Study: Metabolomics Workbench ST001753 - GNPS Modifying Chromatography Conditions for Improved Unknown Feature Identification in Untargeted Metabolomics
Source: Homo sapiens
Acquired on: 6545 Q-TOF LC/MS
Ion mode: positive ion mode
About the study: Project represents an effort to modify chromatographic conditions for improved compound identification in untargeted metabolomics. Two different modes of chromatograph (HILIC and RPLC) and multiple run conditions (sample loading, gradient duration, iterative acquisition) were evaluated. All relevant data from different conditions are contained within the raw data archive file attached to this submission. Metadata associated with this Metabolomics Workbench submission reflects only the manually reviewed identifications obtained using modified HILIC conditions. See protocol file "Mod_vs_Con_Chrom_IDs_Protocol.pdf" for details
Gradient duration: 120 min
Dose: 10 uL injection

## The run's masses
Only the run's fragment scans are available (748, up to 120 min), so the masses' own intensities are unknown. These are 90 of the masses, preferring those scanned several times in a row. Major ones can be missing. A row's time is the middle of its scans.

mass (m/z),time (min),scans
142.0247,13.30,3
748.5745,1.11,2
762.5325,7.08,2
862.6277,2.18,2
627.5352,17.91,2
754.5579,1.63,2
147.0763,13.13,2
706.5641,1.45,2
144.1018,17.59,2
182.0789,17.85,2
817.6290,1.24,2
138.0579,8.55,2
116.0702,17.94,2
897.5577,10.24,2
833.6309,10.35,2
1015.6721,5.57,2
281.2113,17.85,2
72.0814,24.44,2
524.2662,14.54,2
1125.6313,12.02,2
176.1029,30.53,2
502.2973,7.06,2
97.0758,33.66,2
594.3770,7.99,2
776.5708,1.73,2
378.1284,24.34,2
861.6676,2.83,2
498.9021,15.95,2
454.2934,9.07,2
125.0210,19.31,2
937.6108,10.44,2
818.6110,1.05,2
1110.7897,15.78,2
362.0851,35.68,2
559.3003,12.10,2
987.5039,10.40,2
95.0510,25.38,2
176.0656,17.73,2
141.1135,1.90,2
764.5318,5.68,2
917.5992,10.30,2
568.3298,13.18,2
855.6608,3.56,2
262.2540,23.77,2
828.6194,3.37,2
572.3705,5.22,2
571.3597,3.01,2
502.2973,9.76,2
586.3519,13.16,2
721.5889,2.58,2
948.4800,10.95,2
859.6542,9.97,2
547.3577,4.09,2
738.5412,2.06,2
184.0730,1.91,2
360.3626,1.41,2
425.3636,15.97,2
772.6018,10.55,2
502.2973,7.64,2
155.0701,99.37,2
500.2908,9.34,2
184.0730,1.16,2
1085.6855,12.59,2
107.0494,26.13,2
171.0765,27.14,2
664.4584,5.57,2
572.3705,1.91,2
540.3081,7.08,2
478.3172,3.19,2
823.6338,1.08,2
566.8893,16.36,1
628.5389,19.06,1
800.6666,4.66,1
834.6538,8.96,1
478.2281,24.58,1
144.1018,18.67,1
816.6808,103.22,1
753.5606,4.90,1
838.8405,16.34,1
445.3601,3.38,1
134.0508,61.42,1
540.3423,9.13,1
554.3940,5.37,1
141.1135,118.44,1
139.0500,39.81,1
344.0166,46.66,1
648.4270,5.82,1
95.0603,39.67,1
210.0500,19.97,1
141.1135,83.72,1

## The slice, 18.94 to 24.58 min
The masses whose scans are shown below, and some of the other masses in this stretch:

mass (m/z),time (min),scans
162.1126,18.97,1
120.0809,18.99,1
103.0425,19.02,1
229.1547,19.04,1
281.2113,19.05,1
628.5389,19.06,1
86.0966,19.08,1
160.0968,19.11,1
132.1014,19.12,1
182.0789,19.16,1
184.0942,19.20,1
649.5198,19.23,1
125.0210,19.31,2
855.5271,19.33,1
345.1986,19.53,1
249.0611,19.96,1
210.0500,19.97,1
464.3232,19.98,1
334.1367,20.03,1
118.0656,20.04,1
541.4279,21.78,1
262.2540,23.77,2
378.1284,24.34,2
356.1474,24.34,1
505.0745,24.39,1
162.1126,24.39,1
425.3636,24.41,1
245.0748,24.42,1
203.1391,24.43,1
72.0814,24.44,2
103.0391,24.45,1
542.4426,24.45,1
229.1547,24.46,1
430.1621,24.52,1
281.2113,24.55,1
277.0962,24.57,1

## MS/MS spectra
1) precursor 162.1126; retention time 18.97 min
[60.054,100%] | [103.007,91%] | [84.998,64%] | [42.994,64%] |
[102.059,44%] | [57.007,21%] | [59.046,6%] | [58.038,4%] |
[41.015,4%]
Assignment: Ion formula C7H16NO3+; adduct and structure open. This scan alone may not settle the call. Some main peaks are unassigned, so the spectrum may be mixed.

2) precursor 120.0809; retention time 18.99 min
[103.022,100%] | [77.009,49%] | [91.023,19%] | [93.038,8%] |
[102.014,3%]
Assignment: Best ion formula, uncertain: C8H10N+. Some main peaks are unassigned, so the spectrum may be mixed.

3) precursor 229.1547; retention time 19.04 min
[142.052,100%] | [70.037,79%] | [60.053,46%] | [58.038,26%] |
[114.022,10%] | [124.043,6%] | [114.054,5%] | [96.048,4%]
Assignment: Ion formula C11H21N2O3+; adduct and structure open. This scan alone may not settle the call. Some main peaks are unassigned, so the spectrum may be mixed.

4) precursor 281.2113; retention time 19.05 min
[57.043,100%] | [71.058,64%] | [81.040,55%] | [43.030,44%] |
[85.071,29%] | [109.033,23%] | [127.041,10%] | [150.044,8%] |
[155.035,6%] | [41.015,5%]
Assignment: Ion formula C17H29O3+; adduct and structure open. This scan alone may not settle the call. Some main peaks are unassigned, so the spectrum may be mixed.

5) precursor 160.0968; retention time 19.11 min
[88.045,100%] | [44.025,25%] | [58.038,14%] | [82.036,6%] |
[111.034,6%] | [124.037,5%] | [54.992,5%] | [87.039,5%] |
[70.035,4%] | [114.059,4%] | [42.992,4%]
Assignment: Ion formula C7H14NO3+; adduct and structure open. This scan alone may not settle the call. Some main peaks are unassigned, so the spectrum may be mixed.

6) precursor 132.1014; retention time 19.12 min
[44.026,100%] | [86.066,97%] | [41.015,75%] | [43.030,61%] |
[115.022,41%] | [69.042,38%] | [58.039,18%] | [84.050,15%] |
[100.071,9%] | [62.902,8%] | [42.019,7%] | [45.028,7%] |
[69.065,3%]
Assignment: Best ion formula, uncertain: C6H14NO2+. Some main peaks are unassigned, so the spectrum may be mixed.

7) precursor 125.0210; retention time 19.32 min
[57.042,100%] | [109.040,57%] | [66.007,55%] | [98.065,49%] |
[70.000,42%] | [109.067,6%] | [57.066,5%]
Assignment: Ion formula C4H6NaO3+; adduct and structure open. Another ion of the same compound would help confirm this. Some main peaks are unassigned, so the spectrum may be mixed.

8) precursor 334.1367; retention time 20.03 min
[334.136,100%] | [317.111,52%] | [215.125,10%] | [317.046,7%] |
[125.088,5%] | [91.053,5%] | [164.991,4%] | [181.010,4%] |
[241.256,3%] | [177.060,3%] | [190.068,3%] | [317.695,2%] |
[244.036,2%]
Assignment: Losses from the precursor: NH3 to 317.111. Ranked ion formulas (unconfirmed): C18H22FNO2P+ 0.63. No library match.

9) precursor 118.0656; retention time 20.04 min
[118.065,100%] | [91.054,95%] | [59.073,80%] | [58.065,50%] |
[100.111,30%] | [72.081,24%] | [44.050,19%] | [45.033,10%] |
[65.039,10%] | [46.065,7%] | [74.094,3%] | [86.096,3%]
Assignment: Ion formula C8H8N+; adduct and structure open.

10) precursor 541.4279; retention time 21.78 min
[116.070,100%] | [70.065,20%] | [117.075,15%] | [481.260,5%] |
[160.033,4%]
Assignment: By mass alone: 116.070 C5H10NO2+, 70.065 C4H8N+. Often a marker: 70.065 (proline immonium); isomers are possible. No formula scored well. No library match.

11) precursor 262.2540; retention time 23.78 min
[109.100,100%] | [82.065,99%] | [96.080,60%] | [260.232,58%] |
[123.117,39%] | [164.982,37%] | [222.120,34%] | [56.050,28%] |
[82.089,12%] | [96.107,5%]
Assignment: Ranked ion formulas (unconfirmed): C18H32N+ 0.71. If C18H32N+: assigned ions: 123.117 C9H15+, 109.100 C8H13+, 96.080 C6H10N+, 82.065 C5H8N+, 56.050 C3H6N+. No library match.

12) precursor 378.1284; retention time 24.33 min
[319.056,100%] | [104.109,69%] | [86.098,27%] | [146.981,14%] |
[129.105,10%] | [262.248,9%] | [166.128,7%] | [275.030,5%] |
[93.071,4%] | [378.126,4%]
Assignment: A weak lead: LPC 5:1;O, C13H26NO8P, [M+Na]+.
Assigned peaks: 86.098: C5H12N+ | 93.071: C7H9+ | 104.109: C5H14NO+ | 146.981: C2H5NaO4P+ | 275.030: C8H13NaO7P+ (loss of C5H13NO) | 319.056: C10H17NaO8P+ (loss of C3H9N) | 378.126: C13H26NNaO8P+ (precursor)

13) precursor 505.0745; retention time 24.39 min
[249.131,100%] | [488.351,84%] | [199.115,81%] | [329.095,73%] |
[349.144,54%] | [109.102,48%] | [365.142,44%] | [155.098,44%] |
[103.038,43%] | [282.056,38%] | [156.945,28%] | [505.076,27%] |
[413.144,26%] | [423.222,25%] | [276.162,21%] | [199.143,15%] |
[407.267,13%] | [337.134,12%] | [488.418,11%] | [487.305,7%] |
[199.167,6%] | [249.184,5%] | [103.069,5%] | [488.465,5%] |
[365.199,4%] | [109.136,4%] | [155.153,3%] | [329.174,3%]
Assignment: By mass alone: 109.102 C8H13+, 103.038 C4H7O3+. No formula scored well. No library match.

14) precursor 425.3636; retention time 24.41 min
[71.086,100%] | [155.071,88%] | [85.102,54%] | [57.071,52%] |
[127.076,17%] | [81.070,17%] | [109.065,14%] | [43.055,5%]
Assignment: DINCH, C26H48O4, [M+H]+, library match (level 2). SMILES CC(C)CCCCCCOC(=O)C1CCCCC1C(=O)OCCCCCCC(C)C.
Assigned peaks: 57.071: C4H9+ (piece *CC(C)C) | 71.086: C5H11+ (piece *CCC(C)C) | 81.070: C6H9+ | 85.102: C6H13+ (piece *CCCC(C)C) | 109.065: C7H9O+ | 127.076: C7H11O2+ | 155.071: C8H11O3+

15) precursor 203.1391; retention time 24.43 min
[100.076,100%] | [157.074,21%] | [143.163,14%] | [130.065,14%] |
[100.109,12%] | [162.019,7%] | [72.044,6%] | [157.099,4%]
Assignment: Likely formula C9H18N2O3 ([M+H]+, ion C9H19N2O3+).
Assigned peaks: 72.044: C3H6NO+ (loss of C6H13NO2) | 100.076: C5H10NO+ (loss of C4H9NO2) | 157.099: C7H13N2O2+ (loss of C2H6O)
Candidates for C9H18N2O3 [M+H]+, with the chance of each: N-Acetylisoputreanine, CC(=O)NCCCNCCCC(=O)O, p=0.15 | none of these, p=0.85

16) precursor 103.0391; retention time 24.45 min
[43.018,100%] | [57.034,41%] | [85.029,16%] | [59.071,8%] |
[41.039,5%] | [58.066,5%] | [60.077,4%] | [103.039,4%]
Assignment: Ion formula C4H7O3+; adduct and structure open. Possibly formed in the source.
Assigned peaks: 41.039: C3H5+ (loss of CH2O3) | 43.018: C2H3O+ (loss of C2H4O2) | 57.034: C3H5O+ (loss of CH2O2) | 85.029: C4H5O2+ (loss of H2O) | 103.039: C4H7O3+ (precursor)

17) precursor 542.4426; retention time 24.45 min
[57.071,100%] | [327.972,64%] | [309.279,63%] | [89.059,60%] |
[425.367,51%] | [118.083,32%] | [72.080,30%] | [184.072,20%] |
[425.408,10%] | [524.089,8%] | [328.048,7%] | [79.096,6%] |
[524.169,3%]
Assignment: By mass alone: 89.059 C4H9O2+, 72.080 C4H10N+, 57.071 C4H9+. Often a marker: 89.059 (polyethylene glycol unit); isomers are possible. No formula scored well. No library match.

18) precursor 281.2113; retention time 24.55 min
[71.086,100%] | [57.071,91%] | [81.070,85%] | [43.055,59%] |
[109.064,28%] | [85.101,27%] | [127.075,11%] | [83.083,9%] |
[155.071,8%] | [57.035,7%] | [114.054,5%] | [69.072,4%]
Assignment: Ion formula C17H29O3+; adduct and structure open.
Assigned peaks: 43.055: C3H7+ | 57.071: C4H9+ | 71.086: C5H11+ | 81.070: C6H9+ | 85.101: C6H13+ (loss of C11H16O3) | 109.064: C7H9O+ (loss of C10H20O2) | 127.075: C7H11O2+ (loss of C10H18O) | 155.071: C8H11O3+ (loss of C9H18)

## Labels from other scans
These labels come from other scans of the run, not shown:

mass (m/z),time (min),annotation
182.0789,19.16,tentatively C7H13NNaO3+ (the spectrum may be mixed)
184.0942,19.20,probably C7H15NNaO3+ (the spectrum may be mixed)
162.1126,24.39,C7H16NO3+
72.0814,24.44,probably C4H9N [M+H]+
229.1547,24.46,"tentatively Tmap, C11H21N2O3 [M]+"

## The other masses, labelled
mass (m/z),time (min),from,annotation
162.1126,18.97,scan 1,probably C7H16NO3+ (the spectrum may be mixed)
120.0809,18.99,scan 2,tentatively C8H10N+ (the spectrum may be mixed)
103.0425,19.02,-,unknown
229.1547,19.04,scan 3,probably C11H21N2O3+ (the spectrum may be mixed)
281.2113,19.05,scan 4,probably C17H29O3+ (the spectrum may be mixed)
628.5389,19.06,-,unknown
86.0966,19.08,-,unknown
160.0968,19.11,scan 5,probably C7H14NO3+ (the spectrum may be mixed)
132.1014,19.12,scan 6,tentatively C6H14NO2+ (the spectrum may be mixed)
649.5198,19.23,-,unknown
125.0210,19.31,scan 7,probably C4H6NaO3+ (the spectrum may be mixed)
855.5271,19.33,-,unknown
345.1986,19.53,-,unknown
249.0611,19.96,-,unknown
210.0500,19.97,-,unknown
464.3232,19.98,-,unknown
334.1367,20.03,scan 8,unknown
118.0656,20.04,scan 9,probably C8H8N+
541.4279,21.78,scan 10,unknown
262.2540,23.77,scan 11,unknown
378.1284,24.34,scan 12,"tentatively LPC 5:1;O, C13H26NO8P [M+Na]+"
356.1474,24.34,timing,probably [M+H]+ of the molecule that gives 378.1284 (tentatively LPC 5:1;O)
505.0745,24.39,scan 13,unknown
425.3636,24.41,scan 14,"putatively DINCH, C26H48O4 [M+H]+, usually a lab contaminant"
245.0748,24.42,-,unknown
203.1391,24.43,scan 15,probably C9H18N2O3 [M+H]+
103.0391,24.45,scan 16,C4H7O3+
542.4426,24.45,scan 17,unknown
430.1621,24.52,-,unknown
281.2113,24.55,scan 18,C17H29O3+
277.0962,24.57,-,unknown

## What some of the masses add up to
- At 24.34 min, 2 masses probably come from one molecule, tentatively LPC 5:1;O (C13H26NO8P): 378.1284 [M+Na]+ and 356.1474 [M+H]+.